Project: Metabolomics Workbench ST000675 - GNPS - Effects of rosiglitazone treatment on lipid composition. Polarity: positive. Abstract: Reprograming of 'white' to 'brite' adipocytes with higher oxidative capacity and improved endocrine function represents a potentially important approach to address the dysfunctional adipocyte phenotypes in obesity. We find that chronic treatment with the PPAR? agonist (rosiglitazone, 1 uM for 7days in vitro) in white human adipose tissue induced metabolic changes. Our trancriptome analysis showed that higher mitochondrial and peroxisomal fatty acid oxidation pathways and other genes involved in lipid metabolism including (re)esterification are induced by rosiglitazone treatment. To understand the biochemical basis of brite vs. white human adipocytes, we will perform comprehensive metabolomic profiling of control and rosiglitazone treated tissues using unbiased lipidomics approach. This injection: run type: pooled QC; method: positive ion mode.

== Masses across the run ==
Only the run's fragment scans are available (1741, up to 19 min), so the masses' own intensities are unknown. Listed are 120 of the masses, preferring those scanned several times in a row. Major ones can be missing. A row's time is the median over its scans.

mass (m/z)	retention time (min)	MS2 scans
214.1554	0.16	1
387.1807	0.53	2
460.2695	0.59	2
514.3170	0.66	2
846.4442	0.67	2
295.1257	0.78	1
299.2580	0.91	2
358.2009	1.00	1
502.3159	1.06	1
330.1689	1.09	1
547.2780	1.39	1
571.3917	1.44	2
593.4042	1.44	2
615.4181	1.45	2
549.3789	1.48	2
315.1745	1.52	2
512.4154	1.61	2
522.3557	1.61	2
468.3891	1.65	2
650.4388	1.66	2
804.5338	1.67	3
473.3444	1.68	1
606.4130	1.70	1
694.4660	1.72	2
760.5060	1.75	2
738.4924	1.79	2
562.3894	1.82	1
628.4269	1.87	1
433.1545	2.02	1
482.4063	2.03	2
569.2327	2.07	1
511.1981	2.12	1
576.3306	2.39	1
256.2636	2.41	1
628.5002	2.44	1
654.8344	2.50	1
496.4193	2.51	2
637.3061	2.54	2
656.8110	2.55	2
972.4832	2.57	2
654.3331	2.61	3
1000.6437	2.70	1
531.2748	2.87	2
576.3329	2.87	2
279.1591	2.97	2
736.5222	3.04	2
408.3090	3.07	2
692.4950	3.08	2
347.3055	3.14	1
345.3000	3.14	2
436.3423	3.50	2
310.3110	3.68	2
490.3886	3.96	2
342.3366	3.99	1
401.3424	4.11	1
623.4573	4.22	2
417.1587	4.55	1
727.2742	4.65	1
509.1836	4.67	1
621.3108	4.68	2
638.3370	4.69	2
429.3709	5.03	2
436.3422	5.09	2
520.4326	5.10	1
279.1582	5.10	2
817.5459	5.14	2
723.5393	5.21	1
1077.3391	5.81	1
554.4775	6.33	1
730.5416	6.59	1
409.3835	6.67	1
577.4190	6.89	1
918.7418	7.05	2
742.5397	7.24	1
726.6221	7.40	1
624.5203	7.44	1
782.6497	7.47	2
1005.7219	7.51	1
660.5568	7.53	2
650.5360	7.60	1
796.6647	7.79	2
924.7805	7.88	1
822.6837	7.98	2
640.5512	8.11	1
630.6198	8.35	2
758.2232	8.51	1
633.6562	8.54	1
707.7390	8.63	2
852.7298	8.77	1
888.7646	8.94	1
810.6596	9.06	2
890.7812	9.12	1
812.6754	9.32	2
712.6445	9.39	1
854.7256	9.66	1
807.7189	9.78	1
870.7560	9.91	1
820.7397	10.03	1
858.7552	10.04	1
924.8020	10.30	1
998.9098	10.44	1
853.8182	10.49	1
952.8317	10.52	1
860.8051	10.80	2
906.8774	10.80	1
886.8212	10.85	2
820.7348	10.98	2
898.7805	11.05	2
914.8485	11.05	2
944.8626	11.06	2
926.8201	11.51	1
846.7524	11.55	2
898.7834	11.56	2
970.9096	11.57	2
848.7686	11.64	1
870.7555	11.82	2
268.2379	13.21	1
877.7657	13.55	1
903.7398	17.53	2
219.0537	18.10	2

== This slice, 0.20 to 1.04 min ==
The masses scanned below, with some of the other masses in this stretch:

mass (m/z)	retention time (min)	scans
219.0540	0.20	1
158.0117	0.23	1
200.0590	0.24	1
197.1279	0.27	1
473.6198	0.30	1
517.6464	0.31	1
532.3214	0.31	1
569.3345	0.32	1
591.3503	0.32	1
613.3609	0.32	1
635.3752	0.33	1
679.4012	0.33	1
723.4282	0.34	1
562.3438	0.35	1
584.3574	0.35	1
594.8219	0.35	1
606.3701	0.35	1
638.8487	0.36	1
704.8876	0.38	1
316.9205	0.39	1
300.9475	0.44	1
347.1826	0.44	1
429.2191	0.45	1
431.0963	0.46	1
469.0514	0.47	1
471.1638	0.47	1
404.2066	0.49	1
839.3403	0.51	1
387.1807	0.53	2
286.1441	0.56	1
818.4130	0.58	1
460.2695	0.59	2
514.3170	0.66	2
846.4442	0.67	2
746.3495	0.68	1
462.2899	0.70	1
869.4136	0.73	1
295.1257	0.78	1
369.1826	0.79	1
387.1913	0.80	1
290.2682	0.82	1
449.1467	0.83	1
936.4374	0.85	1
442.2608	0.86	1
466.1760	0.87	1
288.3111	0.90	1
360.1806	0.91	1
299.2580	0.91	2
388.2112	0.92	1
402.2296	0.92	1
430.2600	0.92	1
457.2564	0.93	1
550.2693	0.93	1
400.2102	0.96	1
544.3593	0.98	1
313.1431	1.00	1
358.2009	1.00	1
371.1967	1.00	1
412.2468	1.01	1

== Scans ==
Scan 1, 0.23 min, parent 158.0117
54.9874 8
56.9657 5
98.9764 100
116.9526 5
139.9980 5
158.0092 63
Likely inorganic or metal-containing ion.

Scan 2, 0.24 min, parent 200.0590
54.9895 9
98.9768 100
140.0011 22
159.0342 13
Likely calcium adduct ion: CaC7H14NO3+.

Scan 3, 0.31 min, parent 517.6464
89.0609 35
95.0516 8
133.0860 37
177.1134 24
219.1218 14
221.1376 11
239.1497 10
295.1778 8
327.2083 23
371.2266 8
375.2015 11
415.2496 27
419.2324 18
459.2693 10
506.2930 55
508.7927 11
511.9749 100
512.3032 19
Fragments with one fitting formula: 89.0609 C4H9O2+. Often a marker: 89.0609 (polyethylene glycol unit); isomers are possible. No formula scored well. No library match.

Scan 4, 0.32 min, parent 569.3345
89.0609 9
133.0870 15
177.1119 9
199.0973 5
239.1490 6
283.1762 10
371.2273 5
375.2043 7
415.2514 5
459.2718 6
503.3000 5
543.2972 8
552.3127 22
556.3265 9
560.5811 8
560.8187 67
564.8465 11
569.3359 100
Fragments with one fitting formula: 133.0870 C6H13O3+, 89.0609 C4H9O2+. Often a marker: 133.0870 (polyethylene glycol unit); isomers are possible. No formula scored well. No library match.

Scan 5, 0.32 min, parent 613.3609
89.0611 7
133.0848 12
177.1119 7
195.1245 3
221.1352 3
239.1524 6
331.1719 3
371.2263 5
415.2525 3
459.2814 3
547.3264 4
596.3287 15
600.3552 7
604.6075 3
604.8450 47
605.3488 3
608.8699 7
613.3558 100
Fragments with one fitting formula: 89.0611 C4H9O2+. No formula scored well. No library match.

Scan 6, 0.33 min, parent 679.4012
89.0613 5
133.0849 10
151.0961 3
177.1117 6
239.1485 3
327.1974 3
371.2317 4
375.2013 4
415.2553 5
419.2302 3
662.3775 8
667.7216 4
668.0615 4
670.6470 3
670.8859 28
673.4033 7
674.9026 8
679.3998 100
Losses from the precursor: NH3 to 662.3775. No formula scored well. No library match.

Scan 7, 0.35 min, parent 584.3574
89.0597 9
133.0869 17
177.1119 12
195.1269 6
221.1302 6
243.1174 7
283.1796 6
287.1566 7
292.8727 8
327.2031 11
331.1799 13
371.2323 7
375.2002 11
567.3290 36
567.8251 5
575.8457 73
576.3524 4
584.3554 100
Fragments with one fitting formula: 133.0869 C6H13O3+, 89.0597 C4H9O2+. Often a marker: 133.0869 (polyethylene glycol unit); isomers are possible. No formula scored well. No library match.

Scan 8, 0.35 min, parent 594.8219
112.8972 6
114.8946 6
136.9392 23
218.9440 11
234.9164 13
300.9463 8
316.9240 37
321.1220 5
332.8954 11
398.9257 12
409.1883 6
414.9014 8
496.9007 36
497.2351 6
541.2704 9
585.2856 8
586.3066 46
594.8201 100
Likely inorganic or metal-containing ion.

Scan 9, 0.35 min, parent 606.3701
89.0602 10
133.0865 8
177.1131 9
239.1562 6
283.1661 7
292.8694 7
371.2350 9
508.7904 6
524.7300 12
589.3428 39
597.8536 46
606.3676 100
Losses from the precursor: NH3 to 589.3428. Fragments with one fitting formula: 89.0602 C4H9O2+. Often a marker: 89.0602 (polyethylene glycol unit); isomers are possible. No formula scored well. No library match.

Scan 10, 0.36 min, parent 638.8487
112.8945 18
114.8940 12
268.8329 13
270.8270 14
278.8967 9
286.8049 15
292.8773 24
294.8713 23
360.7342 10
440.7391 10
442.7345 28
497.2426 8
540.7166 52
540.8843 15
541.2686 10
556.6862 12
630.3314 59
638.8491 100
Likely inorganic or metal-containing ion.

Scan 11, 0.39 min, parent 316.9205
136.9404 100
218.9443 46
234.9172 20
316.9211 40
Likely salt cluster ion: C4H9O8PNaK2+.

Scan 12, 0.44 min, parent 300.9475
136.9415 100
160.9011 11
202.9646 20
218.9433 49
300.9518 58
Likely inorganic or metal-containing ion.

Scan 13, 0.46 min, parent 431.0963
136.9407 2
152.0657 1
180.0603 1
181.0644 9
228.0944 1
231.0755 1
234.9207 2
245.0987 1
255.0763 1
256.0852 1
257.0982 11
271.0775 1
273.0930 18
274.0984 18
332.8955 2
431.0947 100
Tentatively O=C1C=CC(=C(c2ccc(O)cc2)c2ccccc2S(=O)(=O)Oc2ccccc2)C=C1 (C25H18O5S, [M+H]+). Likely class: Benzene and substituted derivatives.
Ranked candidates for C25H18O5S [M+H]+: O=C1C=CC(=C(c2ccc(O)cc2)c2ccccc2S(=O)(=O)Oc2ccccc2)C=C1: 0.67; other: 0.33
Fragment ions: 431.0947 = C25H19O5S+ precursor; 274.0984 = C19H14O2+•; 181.0644 = C13H9O+

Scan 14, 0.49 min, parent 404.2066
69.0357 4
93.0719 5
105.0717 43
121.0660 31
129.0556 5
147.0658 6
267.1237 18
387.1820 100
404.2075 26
Ion C22H30NO6+, likely [M+NH4]+ of C22H26O6; structure open.
Ranked candidates for C22H26O6 [M+NH4]+: Cc1ccc(C2OC3COC(c4ccc(C)cc4)OC3C(C(O)CO)O2)cc1: 0.47; Cc1cccc(C2OC3COC(c4cccc(C)c4)OC3C(C(O)CO)O2)c1: 0.06; Cc1ccccc1C1OC2COC(c3ccccc3C)OC2C(C(O)CO)O1: 0.05; Cc1ccc(C2OCC(C3OC(c4ccc(C)cc4)OC3C(O)CO)O2)cc1: 0.04; other: 0.38
Fragment ions: 404.2075 = C22H30NO6+ precursor; 387.1820 = C22H27O6+ (NH3 lost); 267.1237 = C14H19O5+; 147.0658 = C6H11O4+; 129.0556 = C6H9O3+; 121.0660 = C8H9O+

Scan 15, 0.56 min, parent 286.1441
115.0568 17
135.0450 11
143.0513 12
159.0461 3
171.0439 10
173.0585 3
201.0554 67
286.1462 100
Neutral formula C17H19NO3 ([M+H]+); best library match Piperine, SMILES O=C(C=CC=Cc1ccc2c(c1)OCO2)N1CCCCC1. Class: Alkaloids and derivatives.
Fragment ions: 286.1462 = C17H20NO3+ precursor; 201.0554 = C12H9O3+ from *C(=O)C=CC=Cc1ccc2c(c1)OCO2; 171.0439 = C11H7O2+; 135.0450 = C8H7O2+

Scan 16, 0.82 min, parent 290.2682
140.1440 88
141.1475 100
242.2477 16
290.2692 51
Tentative composition C16H36NO3+.
Ranked candidates for C16H36NO3 [M]+: dodecyl-hydroxy-bis(2-hydroxyethyl)azanium, CCCCCCCCCCCC[N+](O)(CCO)CCO: 0.47; CCCCCCCCCCCC[N+](CO)(CO)CCO (in silico): 0.05; other: 0.48
Fragment ions: 290.2692 = C16H36NO3+ precursor; 242.2477 = C15H32NO+ (CH4O2 lost); 140.1440 = C9H18N+

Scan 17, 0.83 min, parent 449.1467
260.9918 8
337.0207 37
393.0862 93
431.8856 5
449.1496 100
Losses from the precursor: C4H8 to 393.0862. Tentative formulas, best first: C21H26N2O7P+, score 0.16. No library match.

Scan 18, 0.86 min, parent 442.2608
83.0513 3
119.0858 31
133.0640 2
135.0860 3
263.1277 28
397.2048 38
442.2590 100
Losses from the precursor: C2H7N to 397.2048. Fragments with one fitting formula: 119.0858 C9H11+. Tentative formulas, best first: C23H40NO5S+, score 0.28; C26H36NO5+, score 0.13. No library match.

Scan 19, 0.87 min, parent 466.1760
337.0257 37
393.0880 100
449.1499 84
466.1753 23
Losses from the precursor: NH3 to 449.1499. Tentative formulas, best first: C23H29N3NaO4S+, score 0.29. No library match.

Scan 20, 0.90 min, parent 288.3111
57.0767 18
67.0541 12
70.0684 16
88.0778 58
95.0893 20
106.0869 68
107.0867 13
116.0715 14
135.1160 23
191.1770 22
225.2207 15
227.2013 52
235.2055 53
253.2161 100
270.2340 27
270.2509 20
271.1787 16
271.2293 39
Fragments with one fitting formula: 67.0541 C5H7+. No formula scored well. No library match.

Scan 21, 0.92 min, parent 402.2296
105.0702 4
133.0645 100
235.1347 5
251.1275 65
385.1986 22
Tentative composition C23H32NO5+.
Fragment ions: 251.1275 = C14H19O4+; 235.1347 = C14H19O3+; 133.0645 = C9H9O+; 105.0702 = C8H9+

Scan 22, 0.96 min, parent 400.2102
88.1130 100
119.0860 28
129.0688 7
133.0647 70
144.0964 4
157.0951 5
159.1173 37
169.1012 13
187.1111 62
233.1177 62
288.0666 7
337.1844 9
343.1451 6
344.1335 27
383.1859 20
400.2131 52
Ion formula C23H30NO5+; adduct and structure open.
Fragment ions: 400.2131 = C23H30NO5+ precursor; 383.1859 = C23H27O5+ (NH3 lost); 233.1177 = C14H17O3+; 187.1111 = C13H15O+; 169.1012 = C13H13+; 159.1173 = C12H15+; 133.0647 = C9H9O+; 119.0860 = C9H11+

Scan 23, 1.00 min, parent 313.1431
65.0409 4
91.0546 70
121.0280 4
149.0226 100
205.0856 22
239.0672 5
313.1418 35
Ion formula C19H21O4+; adduct and structure open. Likely class: Benzene and substituted derivatives.
Fragment ions: 313.1418 = C19H21O4+ precursor; 205.0856 = C12H13O3+; 149.0226 = C8H5O3+; 121.0280 = C7H5O2+; 91.0546 = C7H7+

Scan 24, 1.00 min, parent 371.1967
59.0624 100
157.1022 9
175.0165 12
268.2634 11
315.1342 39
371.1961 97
Losses from the precursor: C4H8 to 315.1342. Fragments with one fitting formula: 157.1022 C12H13+. No formula scored well. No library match.

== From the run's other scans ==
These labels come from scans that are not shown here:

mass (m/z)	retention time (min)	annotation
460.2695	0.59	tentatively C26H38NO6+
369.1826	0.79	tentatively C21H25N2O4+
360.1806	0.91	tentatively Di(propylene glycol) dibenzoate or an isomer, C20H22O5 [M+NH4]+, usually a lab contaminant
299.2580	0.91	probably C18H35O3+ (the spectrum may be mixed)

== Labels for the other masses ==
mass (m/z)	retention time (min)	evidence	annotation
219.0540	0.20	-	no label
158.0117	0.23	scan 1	probably an inorganic or metal-containing ion
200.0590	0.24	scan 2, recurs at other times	probably a calcium adduct ion (perhaps background, or a peak's tail)
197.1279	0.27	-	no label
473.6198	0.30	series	likely a PEG-type polymer or detergent, one of a series with steps of C2H4O
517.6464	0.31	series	likely a PEG-type polymer or detergent, one of a series with steps of C2H4O
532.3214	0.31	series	likely a PEG-type polymer or detergent, one of a series with steps of C2H4O
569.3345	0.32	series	likely a PEG-type polymer or detergent, one of a series with steps of C2H4O
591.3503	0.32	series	likely a PEG-type polymer or detergent, one of a series with steps of C2H4O
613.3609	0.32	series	likely a PEG-type polymer or detergent, one of a series with steps of C2H4O
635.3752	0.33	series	likely a PEG-type polymer or detergent, one of a series with steps of C2H4O
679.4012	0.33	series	likely a PEG-type polymer or detergent, one of a series with steps of C2H4O
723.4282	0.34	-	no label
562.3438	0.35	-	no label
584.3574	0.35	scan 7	no label
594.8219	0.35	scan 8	probably an inorganic or metal-containing ion, in a PEG-type series, so probably a contaminant
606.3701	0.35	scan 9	no label
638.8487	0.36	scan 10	probably an inorganic or metal-containing ion, in a PEG-type series, so probably a contaminant
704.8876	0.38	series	likely a PEG-type polymer or detergent, one of a series with steps of C2H4O
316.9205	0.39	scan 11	probably a salt cluster ion
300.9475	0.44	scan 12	probably an inorganic or metal-containing ion
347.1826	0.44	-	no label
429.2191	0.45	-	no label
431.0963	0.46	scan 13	tentatively O=C1C=CC(=C(c2ccc(O)cc2)c2ccccc2S(=O)(=O)Oc2ccccc2)C=C1, C25H18O5S [M+H]+, usually a lab contaminant
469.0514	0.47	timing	probably [M+K]+ of the molecule that gives 431.0963 (C25H18O5S), usually a lab contaminant
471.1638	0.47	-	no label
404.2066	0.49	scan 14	probably C22H26O6 [M+NH4]+
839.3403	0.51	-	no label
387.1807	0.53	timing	probably [M+H]+ of the molecule that gives 404.2066 (C22H26O6)
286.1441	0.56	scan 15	putatively Piperine, C17H19NO3 [M+H]+
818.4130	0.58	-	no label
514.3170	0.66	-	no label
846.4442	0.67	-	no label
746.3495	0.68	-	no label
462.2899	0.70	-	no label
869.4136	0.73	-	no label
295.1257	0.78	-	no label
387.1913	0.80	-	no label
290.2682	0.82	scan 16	tentatively C16H36NO3+
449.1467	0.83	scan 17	no label
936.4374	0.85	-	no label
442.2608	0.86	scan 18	no label
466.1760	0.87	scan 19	no label
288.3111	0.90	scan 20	no label
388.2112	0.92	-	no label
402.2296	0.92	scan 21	tentatively C23H32NO5+
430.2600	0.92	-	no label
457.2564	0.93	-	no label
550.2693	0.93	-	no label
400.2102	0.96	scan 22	C23H30NO5+
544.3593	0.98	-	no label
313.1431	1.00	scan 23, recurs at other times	C19H21O4+ (perhaps background, or a peak's tail)
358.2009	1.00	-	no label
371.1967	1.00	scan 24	no label
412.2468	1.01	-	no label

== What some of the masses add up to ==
- At 0.46 min, 2 masses probably come from one molecule, tentatively O=C1C=CC(=C(c2ccc(O)cc2)c2ccccc2S(=O)(=O)Oc2ccccc2)C=C1 (C25H18O5S), usually a lab contaminant: 431.0963 [M+H]+ and 469.0514 [M+K]+.
- At 0.49 min, 2 masses probably come from one molecule, C22H26O6: 404.2066 [M+NH4]+ and 387.1807 [M+H]+.